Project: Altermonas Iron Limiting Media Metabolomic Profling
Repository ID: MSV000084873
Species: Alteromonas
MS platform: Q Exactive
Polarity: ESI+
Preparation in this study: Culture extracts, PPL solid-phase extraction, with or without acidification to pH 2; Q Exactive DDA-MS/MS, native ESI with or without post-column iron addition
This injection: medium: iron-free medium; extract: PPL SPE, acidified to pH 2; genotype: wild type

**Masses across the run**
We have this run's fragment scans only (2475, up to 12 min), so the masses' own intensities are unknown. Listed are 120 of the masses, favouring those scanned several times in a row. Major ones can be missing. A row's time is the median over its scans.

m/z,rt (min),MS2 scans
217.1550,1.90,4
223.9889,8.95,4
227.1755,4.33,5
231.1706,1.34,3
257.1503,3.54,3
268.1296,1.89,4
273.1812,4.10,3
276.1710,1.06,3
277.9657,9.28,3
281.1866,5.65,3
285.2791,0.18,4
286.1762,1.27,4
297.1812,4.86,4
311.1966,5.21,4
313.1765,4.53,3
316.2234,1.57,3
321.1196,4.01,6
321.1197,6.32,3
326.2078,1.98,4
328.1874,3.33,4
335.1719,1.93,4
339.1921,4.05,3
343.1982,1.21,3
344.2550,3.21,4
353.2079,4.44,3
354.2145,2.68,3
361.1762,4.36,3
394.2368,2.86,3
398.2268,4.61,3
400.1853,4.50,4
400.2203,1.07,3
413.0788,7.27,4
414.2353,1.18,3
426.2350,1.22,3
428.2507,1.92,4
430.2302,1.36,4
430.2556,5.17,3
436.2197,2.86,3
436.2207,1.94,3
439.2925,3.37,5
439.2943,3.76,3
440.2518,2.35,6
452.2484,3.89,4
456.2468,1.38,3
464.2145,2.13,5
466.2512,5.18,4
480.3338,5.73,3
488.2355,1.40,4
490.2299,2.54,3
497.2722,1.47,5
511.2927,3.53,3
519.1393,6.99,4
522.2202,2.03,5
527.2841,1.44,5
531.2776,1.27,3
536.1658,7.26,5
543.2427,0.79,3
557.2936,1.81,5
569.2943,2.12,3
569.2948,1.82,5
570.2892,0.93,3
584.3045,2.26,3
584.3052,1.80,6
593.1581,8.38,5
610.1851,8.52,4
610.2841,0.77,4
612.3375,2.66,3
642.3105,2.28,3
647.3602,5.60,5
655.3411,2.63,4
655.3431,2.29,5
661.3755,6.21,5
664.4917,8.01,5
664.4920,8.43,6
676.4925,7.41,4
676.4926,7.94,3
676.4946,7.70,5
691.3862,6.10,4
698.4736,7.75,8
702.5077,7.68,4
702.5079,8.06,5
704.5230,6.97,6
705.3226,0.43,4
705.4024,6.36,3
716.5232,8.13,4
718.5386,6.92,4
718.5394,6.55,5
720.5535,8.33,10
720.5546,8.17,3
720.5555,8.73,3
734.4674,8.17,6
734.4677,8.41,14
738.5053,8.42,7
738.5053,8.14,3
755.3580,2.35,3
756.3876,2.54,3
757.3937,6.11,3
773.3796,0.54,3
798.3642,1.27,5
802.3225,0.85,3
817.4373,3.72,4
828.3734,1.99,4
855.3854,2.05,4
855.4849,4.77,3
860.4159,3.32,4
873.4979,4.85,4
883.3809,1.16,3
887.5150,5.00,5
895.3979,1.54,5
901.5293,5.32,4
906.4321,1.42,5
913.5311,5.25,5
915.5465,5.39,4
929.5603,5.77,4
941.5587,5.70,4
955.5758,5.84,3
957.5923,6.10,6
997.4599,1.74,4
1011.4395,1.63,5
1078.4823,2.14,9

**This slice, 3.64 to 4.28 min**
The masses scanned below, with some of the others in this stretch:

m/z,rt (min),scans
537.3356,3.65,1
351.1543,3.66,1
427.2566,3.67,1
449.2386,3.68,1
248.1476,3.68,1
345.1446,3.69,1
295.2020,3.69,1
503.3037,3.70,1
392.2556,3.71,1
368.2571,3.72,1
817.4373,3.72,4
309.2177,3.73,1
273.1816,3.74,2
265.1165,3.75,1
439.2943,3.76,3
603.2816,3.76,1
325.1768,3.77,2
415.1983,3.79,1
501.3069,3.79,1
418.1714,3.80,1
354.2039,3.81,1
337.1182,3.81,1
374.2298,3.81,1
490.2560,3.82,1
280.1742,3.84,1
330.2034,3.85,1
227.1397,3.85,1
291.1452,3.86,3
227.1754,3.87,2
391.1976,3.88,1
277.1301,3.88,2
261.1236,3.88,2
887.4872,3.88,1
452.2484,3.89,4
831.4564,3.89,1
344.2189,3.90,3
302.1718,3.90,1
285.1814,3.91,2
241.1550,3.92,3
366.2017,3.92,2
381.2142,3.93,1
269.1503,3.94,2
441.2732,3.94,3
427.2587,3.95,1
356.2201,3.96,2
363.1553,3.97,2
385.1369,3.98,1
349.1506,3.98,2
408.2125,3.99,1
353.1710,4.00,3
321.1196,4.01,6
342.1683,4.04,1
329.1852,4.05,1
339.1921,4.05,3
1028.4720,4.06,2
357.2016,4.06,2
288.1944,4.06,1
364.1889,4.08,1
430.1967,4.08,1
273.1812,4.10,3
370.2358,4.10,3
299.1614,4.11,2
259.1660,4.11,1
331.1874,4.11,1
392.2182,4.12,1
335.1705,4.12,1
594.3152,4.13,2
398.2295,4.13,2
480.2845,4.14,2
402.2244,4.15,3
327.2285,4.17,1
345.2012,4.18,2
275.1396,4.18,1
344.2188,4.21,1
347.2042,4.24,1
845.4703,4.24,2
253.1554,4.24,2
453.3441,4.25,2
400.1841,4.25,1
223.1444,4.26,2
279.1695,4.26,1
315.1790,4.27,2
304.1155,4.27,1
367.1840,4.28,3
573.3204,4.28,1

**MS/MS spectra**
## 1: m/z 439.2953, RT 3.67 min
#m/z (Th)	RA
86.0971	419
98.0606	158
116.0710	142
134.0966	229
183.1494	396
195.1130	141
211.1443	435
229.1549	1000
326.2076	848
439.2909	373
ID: By mass alone: 134.0966 C9H12N+, 116.0710 C5H10NO2+, 98.0606 C5H8NO+, 86.0971 C5H12N+. Commonly read as 86.0971 (leucine or isoleucine immonium), though other structures fit.

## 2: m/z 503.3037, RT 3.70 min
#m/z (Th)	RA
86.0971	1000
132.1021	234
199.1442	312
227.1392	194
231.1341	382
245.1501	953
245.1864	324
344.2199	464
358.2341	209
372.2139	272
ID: By mass alone: 132.1021 C6H14NO2+, 86.0971 C5H12N+. Commonly read as 86.0971 (leucine or isoleucine immonium), though other structures fit.

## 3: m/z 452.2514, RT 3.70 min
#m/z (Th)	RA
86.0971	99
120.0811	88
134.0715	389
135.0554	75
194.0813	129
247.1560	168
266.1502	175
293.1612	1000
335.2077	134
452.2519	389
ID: Best ion formula, uncertain: C20H38NO10+. This spectrum alone may not be enough to confirm it. Estimated probability 0.62.
Peaks:
- 194.0813 C10H12NO3+
- 247.1560 C15H21NO2+•
- 293.1612 C13H25O7+ (C7H13NO3 lost)
- 335.2077 C16H31O7+ (C4H7NO3 lost)
- 452.2519 C20H38NO10+ precursor

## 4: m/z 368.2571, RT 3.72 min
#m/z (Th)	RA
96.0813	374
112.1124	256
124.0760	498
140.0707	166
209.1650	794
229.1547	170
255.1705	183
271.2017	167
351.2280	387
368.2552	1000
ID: Best ion formula, uncertain: C19H34N3O4+. Estimated probability 0.80.
Peaks:
- 96.0813 C6H10N+
- 112.1124 C7H14N+
- 124.0760 C7H10NO+
- 140.0707 C7H10NO2+
- 209.1650 C12H21N2O+ (C7H13NO3 lost)
- 229.1547 C11H21N2O3+ (C8H13NO lost)
- 255.1705 C13H23N2O3+ (C6H11NO lost)
- 271.2017 C14H27N2O3+ (C5H7NO lost)
- 351.2280 C19H31N2O4+ (NH3 lost)
- 368.2552 C19H34N3O4+ precursor

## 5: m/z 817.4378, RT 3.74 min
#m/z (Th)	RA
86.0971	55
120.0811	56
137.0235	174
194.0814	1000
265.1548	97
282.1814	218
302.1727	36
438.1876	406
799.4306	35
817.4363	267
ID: By mass alone: 120.0811 C8H10N+, 86.0971 C5H12N+.

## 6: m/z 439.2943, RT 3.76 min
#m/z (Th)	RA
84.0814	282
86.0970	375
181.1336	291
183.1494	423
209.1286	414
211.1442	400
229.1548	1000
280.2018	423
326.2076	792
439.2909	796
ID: C22H39N4O5+; most likely C22H38N4O5 as [M+H]+. No structure assigned. A better scan would help confirm this. Estimated probability 0.87.
Peaks:
- 84.0814 C5H10N+
- 86.0970 C5H12N+
- 181.1336 C10H17N2O+
- 183.1494 C10H19N2O+
- 209.1286 C11H17N2O2+
- 211.1442 C11H19N2O2+
- 229.1548 C11H21N2O3+
- 280.2018 C15H26N3O2+ (C7H13NO3 lost)
- 326.2076 C16H28N3O4+ (C6H11NO lost)
- 439.2909 C22H39N4O5+ precursor

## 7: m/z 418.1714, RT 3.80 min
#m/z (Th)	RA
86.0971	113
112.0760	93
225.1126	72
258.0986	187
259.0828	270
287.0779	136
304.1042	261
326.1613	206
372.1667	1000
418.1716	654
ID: Neutral losses: CH2O2 to 372.1667. By mass alone: 112.0760 C6H10NO+, 86.0971 C5H12N+.

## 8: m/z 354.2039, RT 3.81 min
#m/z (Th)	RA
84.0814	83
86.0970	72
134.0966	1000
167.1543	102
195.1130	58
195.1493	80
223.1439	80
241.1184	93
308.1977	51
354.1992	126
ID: Candidate ion formulas, none certain: C17H28N3O5+, score 0.73. If right, neutral C17H27N3O5, [M+H]+. Under C17H28N3O5+: peaks explained: 308.1977 C16H26N3O3+, 241.1184 C11H17N2O4+, 223.1439 C12H19N2O2+, 195.1493 C11H19N2O+, 195.1130 C10H15N2O2+, 167.1543 C10H19N2+, 134.0966 C9H12N+, 86.0970 C5H12N+, 84.0814 C5H10N+.

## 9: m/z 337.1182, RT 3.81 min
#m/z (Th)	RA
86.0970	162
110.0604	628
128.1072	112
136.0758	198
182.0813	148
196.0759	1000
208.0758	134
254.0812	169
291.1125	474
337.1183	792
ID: C19H17N2O4+; most likely C19H16N2O4 as [M+H]+. No structure assigned. Estimated probability 0.75.
Peaks:
- 110.0604 C6H8NO+
- 136.0758 C8H10NO+
- 182.0813 C9H12NO3+ (C10H5NO lost)
- 196.0759 C13H10NO+ (C6H7NO3 lost)
- 208.0758 C14H10NO+ (C5H7NO3 lost)
- 254.0812 C15H12NO3+ (C4H5NO lost)
- 291.1125 C18H15N2O2+ (CH2O2 lost)
- 337.1183 C19H17N2O4+ precursor

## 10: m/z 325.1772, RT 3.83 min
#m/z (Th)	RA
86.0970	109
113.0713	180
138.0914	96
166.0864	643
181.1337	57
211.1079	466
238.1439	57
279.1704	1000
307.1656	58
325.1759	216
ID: C16H25N2O5+; most likely C16H24N2O5 as [M+H]+. No structure assigned. Estimated probability 0.74. Likely class: Carboxylic acids and derivatives.
Peaks:
- 86.0970 C5H12N+
- 113.0713 C5H9N2O+
- 138.0914 C8H12NO+ (C8H13NO4 lost)
- 166.0864 C9H12NO2+ (C7H13NO3 lost)
- 181.1337 C10H17N2O+ (C6H8O4 lost)
- 211.1079 C10H15N2O3+ (C6H10O2 lost)
- 238.1439 C13H20NO3+ (C3H5NO2 lost)
- 279.1704 C15H23N2O3+ (CH2O2 lost)
- 307.1656 C16H23N2O4+ (H2O lost)
- 325.1759 C16H25N2O5+ precursor

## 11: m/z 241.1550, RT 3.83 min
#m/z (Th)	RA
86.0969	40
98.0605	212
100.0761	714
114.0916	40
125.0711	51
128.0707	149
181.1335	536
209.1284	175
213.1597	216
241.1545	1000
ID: C12H21N2O3+; most likely C12H20N2O3 as [M+H]+. No structure assigned. Estimated probability 0.85. Likely class: Carboxylic acids and derivatives.
Possible structures for C12H20N2O3 [M+H]+ (probability):
- Gallaecimonamide B, COC12CCCN1C(=O)C(CC(C)C)NC2=O, p=21%
- Methylcordysinin A, COC1CCC2C(=O)NC(CC(C)C)C(=O)N12, p=13%
- not listed, p=66%
Peaks:
- 86.0969 C5H12N+ (C7H9NO3 lost)
- 98.0605 C5H8NO+ (C7H13NO2 lost)
- 100.0761 C5H10NO+ (C7H11NO2 lost)
- 114.0916 C6H12NO+ (C6H9NO2 lost)
- 125.0711 C6H9N2O+ (C6H12O2 lost)
- 128.0707 C6H10NO2+ (C6H11NO lost)
- 181.1335 C10H17N2O+ (C2H4O2 lost)
- 209.1284 C11H17N2O2+ (CH4O lost)
- 213.1597 C11H21N2O2+ (CO lost)
- 241.1545 C12H21N2O3+ precursor

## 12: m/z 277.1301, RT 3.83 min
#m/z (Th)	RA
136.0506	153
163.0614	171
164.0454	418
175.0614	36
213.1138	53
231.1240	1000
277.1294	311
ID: Composition C13H17N4O3+; not identified further. Estimated probability 0.95. Likely class: Carboxylic acids and derivatives.
Peaks:
- 136.0506 C6H6N3O+ (C7H11NO2 lost)
- 163.0614 C7H7N4O+ (C6H10O2 lost)
- 164.0454 C7H6N3O2+ (C6H11NO lost)
- 213.1138 C12H13N4+ (CH2O2 + H2O lost)
- 231.1240 C12H15N4O+ (CH2O2 lost)
- 277.1294 C13H17N4O3+ precursor

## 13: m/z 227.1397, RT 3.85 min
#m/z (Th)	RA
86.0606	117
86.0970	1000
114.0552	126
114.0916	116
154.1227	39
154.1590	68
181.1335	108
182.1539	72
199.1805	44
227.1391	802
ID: Composition C11H19N2O3+; not identified further. Estimated probability 1.00. Likely class: Carboxylic acids and derivatives.
Peaks:
- 86.0606 C4H8NO+ (C7H11NO2 lost)
- 86.0970 C5H12N+ (C6H7NO3 lost)
- 114.0552 C5H8NO2+ (C6H11NO lost)
- 114.0916 C6H12NO+ (C5H7NO2 lost)
- 181.1335 C10H17N2O+ (CH2O2 lost)
- 227.1391 C11H19N2O3+ precursor

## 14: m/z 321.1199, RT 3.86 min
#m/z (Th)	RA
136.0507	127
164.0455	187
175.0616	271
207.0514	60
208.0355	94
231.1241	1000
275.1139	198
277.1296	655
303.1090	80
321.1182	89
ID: C14H17N4O5+; most likely C14H16N4O5 as [M+H]+. No structure assigned. Estimated probability 1.00. Likely class: Carboxylic acids and derivatives.
Peaks:
- 136.0507 C6H6N3O+ (C8H11NO4 lost)
- 164.0455 C7H6N3O2+ (C7H11NO3 lost)
- 175.0616 C8H7N4O+ (C6H10O4 lost)
- 207.0514 C8H7N4O3+ (C6H10O2 lost)
- 208.0355 C8H6N3O4+ (C6H11NO lost)
- 231.1241 C12H15N4O+ (C2H2O4 lost)
- 275.1139 C13H15N4O3+ (CH2O2 lost)
- 277.1296 C13H17N4O3+ (CO2 lost)
- 303.1090 C14H15N4O4+ (H2O lost)
- 321.1182 C14H17N4O5+ precursor

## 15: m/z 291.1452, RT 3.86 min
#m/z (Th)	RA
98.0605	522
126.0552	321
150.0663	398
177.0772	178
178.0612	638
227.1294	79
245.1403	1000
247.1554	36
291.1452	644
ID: C14H19N4O3+; most likely C14H18N4O3 as [M+H]+. No structure assigned. Estimated probability 0.98. Likely class: Carboxylic acids and derivatives.
Peaks:
- 98.0605 C5H8NO+ (C9H11N3O2 lost)
- 126.0552 C6H8NO2+ (C8H11N3O lost)
- 150.0663 C7H8N3O+ (C7H11NO2 lost)
- 177.0772 C8H9N4O+ (C6H10O2 lost)
- 178.0612 C8H8N3O2+ (C6H11NO lost)
- 227.1294 C13H15N4+ (CH2O2 + H2O lost)
- 245.1403 C13H17N4O+ (CH2O2 lost)
- 291.1452 C14H19N4O3+ precursor

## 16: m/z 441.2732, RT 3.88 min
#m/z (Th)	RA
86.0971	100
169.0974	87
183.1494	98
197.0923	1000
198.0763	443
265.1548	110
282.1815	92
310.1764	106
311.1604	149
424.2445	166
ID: C21H37N4O6+; most likely C21H36N4O6 as [M+H]+. No structure assigned. Estimated probability 0.94. Likely class: Carboxylic acids and derivatives.
Peaks:
- 86.0971 C5H12N+
- 169.0974 C8H13N2O2+
- 183.1494 C10H19N2O+
- 197.0923 C9H13N2O3+
- 198.0763 C9H12NO4+
- 265.1548 C14H21N2O3+ (C7H16N2O3 lost)
- 282.1815 C14H24N3O3+ (C7H13NO3 lost)
- 310.1764 C15H24N3O4+ (C6H13NO2 lost)
- 311.1604 C15H23N2O5+ (C6H14N2O lost)
- 424.2445 C21H34N3O6+ (NH3 lost)

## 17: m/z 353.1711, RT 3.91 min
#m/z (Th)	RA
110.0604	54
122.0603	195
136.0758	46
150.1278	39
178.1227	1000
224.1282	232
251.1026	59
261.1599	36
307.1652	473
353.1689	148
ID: C17H25N2O6+; most likely C17H24N2O6 as [M+H]+. No structure assigned. Estimated probability 0.71. Likely class: Carboxylic acids and derivatives.
Peaks:
- 110.0604 C6H8NO+
- 122.0603 C7H8NO+
- 136.0758 C8H10NO+
- 178.1227 C11H16NO+ (C6H9NO5 lost)
- 224.1282 C12H18NO3+ (C5H7NO3 lost)
- 251.1026 C12H15N2O4+ (C5H10O2 lost)
- 307.1652 C16H23N2O4+ (CH2O2 lost)
- 353.1689 C17H25N2O6+ precursor

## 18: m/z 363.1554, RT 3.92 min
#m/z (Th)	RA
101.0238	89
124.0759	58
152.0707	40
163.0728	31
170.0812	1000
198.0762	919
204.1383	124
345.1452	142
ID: C18H23N2O6+; most likely C18H22N2O6 as [M+H]+. No structure assigned. Estimated probability 1.00. Likely class: Carboxylic acids and derivatives.
Possible structures for C18H22N2O6 [M+H]+ (probability):
- O=C(O)CCC(=O)N1CCCC1C(=O)NC(Cc1ccccc1)C(=O)O (in silico), p=19%
- not listed, p=81%
Peaks:
- 101.0238 C4H5O3+
- 124.0759 C7H10NO+
- 170.0812 C8H12NO3+ (C10H11NO3 lost)
- 198.0762 C9H12NO4+ (C9H11NO2 lost)
- 204.1383 C13H18NO+ (C5H5NO5 lost)
- 345.1452 C18H21N2O5+ (H2O lost)

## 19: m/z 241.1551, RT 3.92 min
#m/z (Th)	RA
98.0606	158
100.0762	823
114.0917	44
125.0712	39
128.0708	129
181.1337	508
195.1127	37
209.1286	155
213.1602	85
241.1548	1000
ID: C12H21N2O3+; most likely C12H20N2O3 as [M+H]+. No structure assigned. Estimated probability 0.86. Likely class: Carboxylic acids and derivatives.
Possible structures for C12H20N2O3 [M+H]+ (probability):
- Gallaecimonamide B, COC12CCCN1C(=O)C(CC(C)C)NC2=O, p=21%
- Methylcordysinin A, COC1CCC2C(=O)NC(CC(C)C)C(=O)N12, p=13%
- not listed, p=66%
Peaks:
- 98.0606 C5H8NO+ (C7H13NO2 lost)
- 100.0762 C5H10NO+ (C7H11NO2 lost)
- 114.0917 C6H12NO+ (C6H9NO2 lost)
- 125.0712 C6H9N2O+ (C6H12O2 lost)
- 128.0708 C6H10NO2+ (C6H11NO lost)
- 181.1337 C10H17N2O+ (C2H4O2 lost)
- 195.1127 C10H15N2O2+ (C2H6O lost)
- 209.1286 C11H17N2O2+ (CH4O lost)
- 213.1602 C11H21N2O2+ (CO lost)
- 241.1548 C12H21N2O3+ precursor

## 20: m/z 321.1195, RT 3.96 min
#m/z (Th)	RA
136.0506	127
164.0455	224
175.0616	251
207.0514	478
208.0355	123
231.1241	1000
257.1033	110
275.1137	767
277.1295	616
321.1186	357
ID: C14H17N4O5+; most likely C14H16N4O5 as [M+H]+. No structure assigned. Estimated probability 0.99. Likely class: Carboxylic acids and derivatives.
Peaks:
- 136.0506 C6H6N3O+ (C8H11NO4 lost)
- 164.0455 C7H6N3O2+ (C7H11NO3 lost)
- 175.0616 C8H7N4O+ (C6H10O4 lost)
- 207.0514 C8H7N4O3+ (C6H10O2 lost)
- 208.0355 C8H6N3O4+ (C6H11NO lost)
- 231.1241 C12H15N4O+ (C2H2O4 lost)
- 257.1033 C13H13N4O2+ (CH2O2 + H2O lost)
- 275.1137 C13H15N4O3+ (CH2O2 lost)
- 277.1295 C13H17N4O3+ (CO2 lost)
- 321.1186 C14H17N4O5+ precursor

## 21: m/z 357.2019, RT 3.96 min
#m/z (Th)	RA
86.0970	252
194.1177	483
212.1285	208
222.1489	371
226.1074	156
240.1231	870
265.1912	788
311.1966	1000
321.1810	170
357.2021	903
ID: C17H29N2O6+; most likely C17H28N2O6 as [M+H]+. No structure assigned. Estimated probability 0.95. Likely class: Carboxylic acids and derivatives.
Peaks:
- 86.0970 C5H12N+
- 194.1177 C11H16NO2+ (C6H13NO4 lost)
- 212.1285 C11H18NO3+ (C6H11NO3 lost)
- 222.1489 C13H20NO2+ (C4H9NO4 lost)
- 226.1074 C11H16NO4+ (C6H13NO2 lost)
- 240.1231 C12H18NO4+ (C5H11NO2 lost)
- 265.1912 C15H25N2O2+ (C2H4O4 lost)
- 311.1966 C16H27N2O4+ (CH2O2 lost)
- 321.1810 C17H25N2O4+ (2 H2O lost)
- 357.2021 C17H29N2O6+ precursor

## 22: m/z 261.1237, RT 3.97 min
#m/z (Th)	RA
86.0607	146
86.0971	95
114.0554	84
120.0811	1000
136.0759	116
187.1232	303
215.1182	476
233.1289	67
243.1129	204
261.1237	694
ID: Composition C14H17N2O3+; not identified further. Estimated probability 1.00. Likely class: Carboxylic acids and derivatives.
Peaks:
- 86.0607 C4H8NO+ (C10H9NO2 lost)
- 86.0971 C5H12N+ (C9H5NO3 lost)
- 114.0554 C5H8NO2+ (C9H9NO lost)
- 120.0811 C8H10N+ (C6H7NO3 lost)
- 136.0759 C8H10NO+ (C6H7NO2 lost)
- 187.1232 C12H15N2+ (C2H2O3 lost)
- 215.1182 C13H15N2O+ (CH2O2 lost)
- 233.1289 C13H17N2O2+ (CO lost)
- 243.1129 C14H15N2O2+ (H2O lost)
- 261.1237 C14H17N2O3+ precursor

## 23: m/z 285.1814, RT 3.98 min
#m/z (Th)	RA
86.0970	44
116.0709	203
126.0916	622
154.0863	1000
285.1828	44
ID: Composition C14H25N2O4+; not identified further. Estimated probability 0.99. Likely class: Carboxylic acids and derivatives.
Peaks:
- 86.0970 C5H12N+ (C9H13NO4 lost)
- 116.0709 C5H10NO2+ (C9H15NO2 lost)
- 126.0916 C7H12NO+ (C7H13NO3 lost)
- 154.0863 C8H12NO2+ (C6H13NO2 lost)
- 285.1828 C14H25N2O4+ precursor

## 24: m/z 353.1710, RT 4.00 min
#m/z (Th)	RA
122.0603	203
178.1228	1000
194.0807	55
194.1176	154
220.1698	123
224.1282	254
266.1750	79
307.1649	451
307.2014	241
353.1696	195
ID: Composition C17H25N2O6+; not identified further. Estimated probability 0.99. Likely class: Carboxylic acids and derivatives.
Peaks:
- 122.0603 C7H8NO+
- 178.1228 C11H16NO+ (C6H9NO5 lost)
- 194.0807 C10H12NO3+ (C7H13NO3 lost)
- 194.1176 C11H16NO2+ (C6H9NO4 lost)
- 220.1698 C14H22NO+ (C3H3NO5 lost)
- 224.1282 C12H18NO3+ (C5H7NO3 lost)
- 266.1750 C15H24NO3+ (C2HNO3 lost)
- 307.1649 C16H23N2O4+ (CH2O2 lost)
- 353.1696 C17H25N2O6+ precursor

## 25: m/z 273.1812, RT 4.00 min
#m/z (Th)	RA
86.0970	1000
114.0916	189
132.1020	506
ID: C13H25N2O4+; most likely C13H24N2O4 as [M+H]+. No structure assigned. Estimated probability 0.99. Likely class: Carboxylic acids and derivatives.
Peaks:
- 86.0970 C5H12N+ (C8H13NO4 lost)
- 114.0916 C6H12NO+ (C7H13NO3 lost)
- 132.1020 C6H14NO2+ (C7H11NO2 lost)

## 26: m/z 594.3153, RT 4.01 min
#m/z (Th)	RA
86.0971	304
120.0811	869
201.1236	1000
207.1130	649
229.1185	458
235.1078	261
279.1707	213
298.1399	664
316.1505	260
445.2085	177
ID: C28H44N5O9+; most likely C28H43N5O9 as [M+H]+. No structure assigned. Estimated probability 0.96. Likely class: Polypeptides.
Peaks:
- 86.0971 C5H12N+
- 120.0811 C8H10N+
- 201.1236 C9H17N2O3+
- 207.1130 C11H15N2O2+
- 229.1185 C10H17N2O4+
- 235.1078 C12H15N2O3+
- 279.1707 C15H23N2O3+
- 298.1399 C13H20N3O5+
- 316.1505 C13H22N3O6+
- 445.2085 C22H29N4O6+ (C6H15NO3 lost)

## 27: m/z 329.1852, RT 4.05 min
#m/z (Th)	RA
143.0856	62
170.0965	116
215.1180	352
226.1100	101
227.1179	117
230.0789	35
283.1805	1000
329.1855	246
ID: C19H25N2O3+; most likely C19H24N2O3 as [M+H]+. No structure assigned. Estimated probability 0.77.
Peaks:
- 143.0856 C11H11+ (C8H14N2O3 lost)
- 170.0965 C12H12N+ (C7H13NO3 lost)
- 215.1180 C13H15N2O+ (C6H10O2 lost)
- 226.1100 C14H14N2O+•
- 227.1179 C14H15N2O+ (C5H10O2 lost)
- 283.1805 C18H23N2O+ (CH2O2 lost)
- 329.1855 C19H25N2O3+ precursor

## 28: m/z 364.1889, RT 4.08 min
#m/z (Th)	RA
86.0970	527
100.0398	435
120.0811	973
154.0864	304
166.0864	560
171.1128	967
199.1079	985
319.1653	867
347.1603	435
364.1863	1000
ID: By mass alone: 154.0864 C8H12NO2+, 120.0811 C8H10N+, 100.0398 C4H6NO2+, 86.0970 C5H12N+. Commonly read as 120.0811 (phenylalanine immonium), 86.0970 (leucine or isoleucine immonium), though other structures fit. Candidate ion formulas, none certain: C18H26N3O5+, score 0.28.

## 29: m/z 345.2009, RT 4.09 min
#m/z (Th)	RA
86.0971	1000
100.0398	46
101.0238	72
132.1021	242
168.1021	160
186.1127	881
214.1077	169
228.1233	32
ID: C16H29N2O6+; most likely C16H28N2O6 as [M+H]+. No structure assigned. Estimated probability 0.99. Likely class: Carboxylic acids and derivatives.
Peaks:
- 86.0971 C5H12N+
- 100.0398 C4H6NO2+
- 101.0238 C4H5O3+
- 132.1021 C6H14NO2+
- 168.1021 C9H14NO2+ (C7H15NO4 lost)
- 186.1127 C9H16NO3+ (C7H13NO3 lost)
- 214.1077 C10H16NO4+ (C6H13NO2 lost)

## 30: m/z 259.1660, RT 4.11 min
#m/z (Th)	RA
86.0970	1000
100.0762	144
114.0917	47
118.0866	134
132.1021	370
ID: C12H23N2O4+; most likely C12H22N2O4 as [M+H]+. No structure assigned. Estimated probability 0.98. Likely class: Carboxylic acids and derivatives.
Peaks:
- 86.0970 C5H12N+ (C7H11NO4 lost)
- 100.0762 C5H10NO+ (C7H13NO3 lost)
- 114.0917 C6H12NO+ (C6H11NO3 lost)
- 118.0866 C5H12NO2+ (C7H11NO2 lost)
- 132.1021 C6H14NO2+ (C6H9NO2 lost)

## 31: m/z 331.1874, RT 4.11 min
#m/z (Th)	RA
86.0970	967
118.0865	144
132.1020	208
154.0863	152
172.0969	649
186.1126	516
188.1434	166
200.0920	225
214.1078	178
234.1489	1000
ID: C15H27N2O6+; most likely C15H26N2O6 as [M+H]+. No structure assigned. Estimated probability 0.98. Likely class: Carboxylic acids and derivatives.
Possible structures for C15H26N2O6 [M+H]+ (probability):
- CCC(C)C(NC(=O)C(NC(=O)CCC(=O)O)C(C)C)C(=O)O (in silico), p=6%
- CC(C)CC(NC(=O)C(NC(=O)CCC(=O)O)C(C)C)C(=O)O (in silico), p=4%
- not listed, p=90%
Peaks:
- 86.0970 C5H12N+
- 118.0865 C5H12NO2+
- 132.1020 C6H14NO2+ (C9H13NO4 lost)
- 154.0863 C8H12NO2+ (C7H15NO4 lost)
- 172.0969 C8H14NO3+ (C7H13NO3 lost)
- 186.1126 C9H16NO3+ (C6H11NO3 lost)
- 188.1434 C13H18N+
- 200.0920 C9H14NO4+ (C6H13NO2 lost)
- 214.1078 C10H16NO4+ (C5H11NO2 lost)
- 234.1489 C14H20NO2+

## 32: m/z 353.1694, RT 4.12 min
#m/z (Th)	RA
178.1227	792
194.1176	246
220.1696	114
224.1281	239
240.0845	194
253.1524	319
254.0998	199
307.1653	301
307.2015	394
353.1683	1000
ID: No annotation.

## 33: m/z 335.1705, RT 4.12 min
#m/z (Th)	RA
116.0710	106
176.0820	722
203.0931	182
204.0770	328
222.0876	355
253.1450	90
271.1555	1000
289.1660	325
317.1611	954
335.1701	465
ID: Neutral losses: H2O to 317.1611, CH2O2 to 289.1660, CH2O2 + H2O to 271.1555. Candidate ion formulas, none certain: C16H23N4O4+, score 0.59. If right, neutral C16H22N4O4, [M+H]+. Under C16H23N4O4+: assigned ions: 317.1611 C16H21N4O3+, 289.1660 C15H21N4O2+, 271.1555 C15H19N4O+, 222.0876 C10H12N3O3+, 204.0770 C10H10N3O2+, 203.0931 C10H11N4O+, 176.0820 C9H10N3O+, 116.0710 C5H10NO2+.

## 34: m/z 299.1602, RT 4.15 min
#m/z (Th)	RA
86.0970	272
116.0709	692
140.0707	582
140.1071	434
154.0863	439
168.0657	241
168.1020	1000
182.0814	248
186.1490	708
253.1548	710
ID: C14H23N2O5+; most likely C14H22N2O5 as [M+H]+. No structure assigned. Estimated probability 0.93.
Peaks:
- 86.0970 C5H12N+
- 116.0709 C5H10NO2+ (C9H13NO3 lost)
- 140.0707 C7H10NO2+ (C7H13NO3 lost)
- 140.1071 C8H14NO+ (C6H9NO4 lost)
- 154.0863 C8H12NO2+ (C6H11NO3 lost)
- 168.0657 C8H10NO3+ (C6H13NO2 lost)
- 168.1020 C9H14NO2+ (C5H9NO3 lost)
- 182.0814 C9H12NO3+ (C5H11NO2 lost)
- 186.1490 C10H20NO2+ (C4H3NO3 lost)
- 253.1548 C13H21N2O3+ (CH2O2 lost)

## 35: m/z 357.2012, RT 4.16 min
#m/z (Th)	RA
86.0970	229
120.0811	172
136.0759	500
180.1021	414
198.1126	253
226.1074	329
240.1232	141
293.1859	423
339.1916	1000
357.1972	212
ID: C17H29N2O6+; most likely C17H28N2O6 as [M+H]+. No structure assigned. A better scan would help confirm this. Estimated probability 0.78.
Peaks:
- 86.0970 C5H12N+
- 120.0811 C8H10N+
- 136.0759 C8H10NO+
- 180.1021 C10H14NO2+ (C7H15NO4 lost)
- 198.1126 C10H16NO3+ (C7H13NO3 lost)
- 226.1074 C11H16NO4+ (C6H13NO2 lost)
- 240.1232 C12H18NO4+ (C5H11NO2 lost)
- 293.1859 C16H25N2O3+ (CH2O2 + H2O lost)
- 339.1916 C17H27N2O5+ (H2O lost)

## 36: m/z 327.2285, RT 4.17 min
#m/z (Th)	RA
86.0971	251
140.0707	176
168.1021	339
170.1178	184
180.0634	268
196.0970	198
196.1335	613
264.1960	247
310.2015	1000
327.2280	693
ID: C17H31N2O4+; most likely C17H30N2O4 as [M+H]+. No structure assigned. Estimated probability 0.85. Likely class: Carboxylic acids and derivatives.
Peaks:
- 86.0971 C5H12N+
- 140.0707 C7H10NO2+ (C10H21NO2 lost)
- 168.1021 C9H14NO2+ (C8H17NO2 lost)
- 170.1178 C9H16NO2+ (C8H15NO2 lost)
- 196.0970 C10H14NO3+ (C7H17NO lost)
- 196.1335 C11H18NO2+ (C6H13NO2 lost)
- 264.1960 C16H26NO2+ (CH5NO2 lost)
- 310.2015 C17H28NO4+ (NH3 lost)
- 327.2280 C17H31N2O4+ precursor

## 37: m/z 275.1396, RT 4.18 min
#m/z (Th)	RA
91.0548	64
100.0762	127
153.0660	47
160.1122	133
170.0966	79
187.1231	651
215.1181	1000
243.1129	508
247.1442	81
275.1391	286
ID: [M+H]+ of C15H18N2O3; a weak lead is Gallaecimonamide C, COC12CCCN1C(=O)C(Cc1ccccc1)NC2=O or something close to it. Estimated probability 0.51. Likely class: Carboxylic acids and derivatives.
Peaks:
- 91.0548 C7H7+ (C8H12N2O3 lost)
- 100.0762 C5H10NO+ (C10H9NO2 lost)
- 153.0660 C7H9N2O2+ (C8H10O lost)
- 160.1122 C11H14N+ (C4H5NO3 lost)
- 170.0966 C12H12N+ (C3H7NO3 lost)
- 187.1231 C12H15N2+ (C3H4O3 lost)
- 215.1181 C13H15N2O+ (C2H4O2 lost)
- 243.1129 C14H15N2O2+ (CH4O lost)
- 247.1442 C14H19N2O2+ (CO lost)
- 275.1391 C15H19N2O3+ precursor

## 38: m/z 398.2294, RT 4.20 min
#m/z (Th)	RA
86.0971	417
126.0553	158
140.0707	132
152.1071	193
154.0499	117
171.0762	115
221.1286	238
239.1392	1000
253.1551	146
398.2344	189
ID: C19H32N3O6+; most likely C19H31N3O6 as [M+H]+. No structure assigned. Estimated probability 0.93. Likely class: Carboxylic acids and derivatives.
Peaks:
- 86.0971 C5H12N+
- 126.0553 C6H8NO2+
- 140.0707 C7H10NO2+
- 152.1071 C9H14NO+
- 154.0499 C7H8NO3+
- 171.0762 C7H11N2O3+
- 221.1286 C12H17N2O2+ (C7H15NO4 lost)
- 239.1392 C12H19N2O3+ (C7H13NO3 lost)
- 253.1551 C13H21N2O3+ (C6H11NO3 lost)

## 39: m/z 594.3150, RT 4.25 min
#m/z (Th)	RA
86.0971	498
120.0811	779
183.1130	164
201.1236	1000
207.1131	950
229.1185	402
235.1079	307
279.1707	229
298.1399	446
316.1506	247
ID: C28H44N5O9+; most likely C28H43N5O9 as [M+H]+. No structure assigned. Estimated probability 0.97. Likely class: Polypeptides.
Peaks:
- 86.0971 C5H12N+
- 120.0811 C8H10N+
- 183.1130 C9H15N2O2+
- 201.1236 C9H17N2O3+
- 207.1131 C11H15N2O2+
- 229.1185 C10H17N2O4+
- 235.1079 C12H15N2O3+
- 279.1707 C15H23N2O3+
- 298.1399 C13H20N3O5+
- 316.1506 C13H22N3O6+

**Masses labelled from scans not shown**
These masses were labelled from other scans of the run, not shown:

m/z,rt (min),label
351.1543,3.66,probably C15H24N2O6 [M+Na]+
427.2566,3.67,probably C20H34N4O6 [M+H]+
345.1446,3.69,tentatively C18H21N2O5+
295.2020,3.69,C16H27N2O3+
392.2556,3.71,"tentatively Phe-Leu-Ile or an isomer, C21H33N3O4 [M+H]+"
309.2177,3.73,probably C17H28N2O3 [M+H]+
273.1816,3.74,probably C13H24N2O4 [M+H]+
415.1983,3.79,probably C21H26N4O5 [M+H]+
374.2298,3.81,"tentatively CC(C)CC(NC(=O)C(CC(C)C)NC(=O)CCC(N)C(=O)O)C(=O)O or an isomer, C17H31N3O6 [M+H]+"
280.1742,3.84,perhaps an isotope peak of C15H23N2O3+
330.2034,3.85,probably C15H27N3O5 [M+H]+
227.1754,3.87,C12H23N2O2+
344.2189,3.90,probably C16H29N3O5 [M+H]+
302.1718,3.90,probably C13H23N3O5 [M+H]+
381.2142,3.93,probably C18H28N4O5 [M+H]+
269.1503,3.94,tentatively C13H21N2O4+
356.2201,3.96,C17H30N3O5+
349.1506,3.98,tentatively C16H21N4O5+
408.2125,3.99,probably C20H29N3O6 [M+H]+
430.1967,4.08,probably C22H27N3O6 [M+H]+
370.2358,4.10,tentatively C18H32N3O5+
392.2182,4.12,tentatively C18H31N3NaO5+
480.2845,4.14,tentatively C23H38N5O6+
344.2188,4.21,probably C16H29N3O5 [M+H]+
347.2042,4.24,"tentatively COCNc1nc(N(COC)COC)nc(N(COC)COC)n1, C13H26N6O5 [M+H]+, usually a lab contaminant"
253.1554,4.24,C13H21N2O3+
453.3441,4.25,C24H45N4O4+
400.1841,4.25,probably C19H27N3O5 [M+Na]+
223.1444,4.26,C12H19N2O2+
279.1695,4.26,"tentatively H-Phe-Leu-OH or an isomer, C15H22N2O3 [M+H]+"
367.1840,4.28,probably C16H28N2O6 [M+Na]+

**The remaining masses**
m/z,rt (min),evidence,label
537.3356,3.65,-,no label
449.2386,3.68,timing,probably [M+Na]+ of the molecule that gives 427.2566 (C20H34N4O6)
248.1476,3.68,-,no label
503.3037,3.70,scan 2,no label
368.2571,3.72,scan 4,tentatively C19H34N3O4+
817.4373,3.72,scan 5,no label
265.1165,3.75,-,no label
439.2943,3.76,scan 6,probably C22H38N4O5 [M+H]+
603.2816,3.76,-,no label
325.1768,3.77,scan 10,probably C16H24N2O5 [M+H]+
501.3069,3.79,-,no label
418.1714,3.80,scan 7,no label
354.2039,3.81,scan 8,no label
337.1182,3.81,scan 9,probably C19H16N2O4 [M+H]+
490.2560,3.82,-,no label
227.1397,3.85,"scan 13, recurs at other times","C11H19N2O3+ (perhaps background, or a peak's tail)"
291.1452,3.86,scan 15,probably C14H18N4O3 [M+H]+
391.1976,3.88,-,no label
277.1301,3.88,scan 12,C13H17N4O3+
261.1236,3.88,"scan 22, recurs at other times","C14H17N2O3+ (perhaps background, or a peak's tail)"
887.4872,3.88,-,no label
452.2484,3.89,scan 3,tentatively C20H38NO10+
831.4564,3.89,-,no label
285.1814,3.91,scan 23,C14H25N2O4+
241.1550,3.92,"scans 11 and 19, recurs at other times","probably C12H20N2O3 [M+H]+ (perhaps background, or a peak's tail)"
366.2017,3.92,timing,probably [M+Na]+ of the molecule that gives 344.2189 (C16H29N3O5)
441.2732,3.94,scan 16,probably C21H36N4O6 [M+H]+
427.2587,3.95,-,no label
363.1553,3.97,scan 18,probably C18H22N2O6 [M+H]+
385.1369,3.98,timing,probably [M+Na]+ of the molecule that gives 363.1553 (C18H22N2O6)
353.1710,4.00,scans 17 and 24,probably C17H24N2O6 [M+H]+
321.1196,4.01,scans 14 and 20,probably C14H16N4O5 [M+H]+
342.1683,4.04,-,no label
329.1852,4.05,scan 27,probably C19H24N2O3 [M+H]+
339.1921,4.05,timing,probably [M+H-H2O]+ of the molecule that gives 357.2016 (C17H28N2O6)
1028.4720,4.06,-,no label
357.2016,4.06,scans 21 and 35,probably C17H28N2O6 [M+H]+
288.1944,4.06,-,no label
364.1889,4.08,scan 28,no label
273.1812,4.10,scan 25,probably C13H24N2O4 [M+H]+
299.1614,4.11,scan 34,probably C14H22N2O5 [M+H]+
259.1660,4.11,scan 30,probably C12H22N2O4 [M+H]+
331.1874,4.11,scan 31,probably C15H26N2O6 [M+H]+
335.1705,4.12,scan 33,no label
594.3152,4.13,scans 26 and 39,probably C28H43N5O9 [M+H]+
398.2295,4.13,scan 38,probably C19H31N3O6 [M+H]+
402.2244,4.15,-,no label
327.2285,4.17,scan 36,probably C17H30N2O4 [M+H]+
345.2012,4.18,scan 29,probably C16H28N2O6 [M+H]+
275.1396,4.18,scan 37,"tentatively Gallaecimonamide C or an isomer, C15H18N2O3 [M+H]+"
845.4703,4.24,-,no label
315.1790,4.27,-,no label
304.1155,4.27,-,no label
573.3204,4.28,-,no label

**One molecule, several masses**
- At 3.67 min, 2 masses probably come from one molecule, C20H34N4O6: 427.2566 [M+H]+ and 449.2386 [M+Na]+.
- At 3.90 min, 2 masses probably come from one molecule, C16H29N3O5: 344.2189 [M+H]+ and 366.2017 [M+Na]+.
- At 3.97 min, 2 masses probably come from one molecule, C18H22N2O6: 363.1553 [M+H]+ and 385.1369 [M+Na]+.
- At 4.06 min, 2 masses probably come from one molecule, C17H28N2O6: 357.2016 [M+H]+ and 339.1921 [M+H-H2O]+.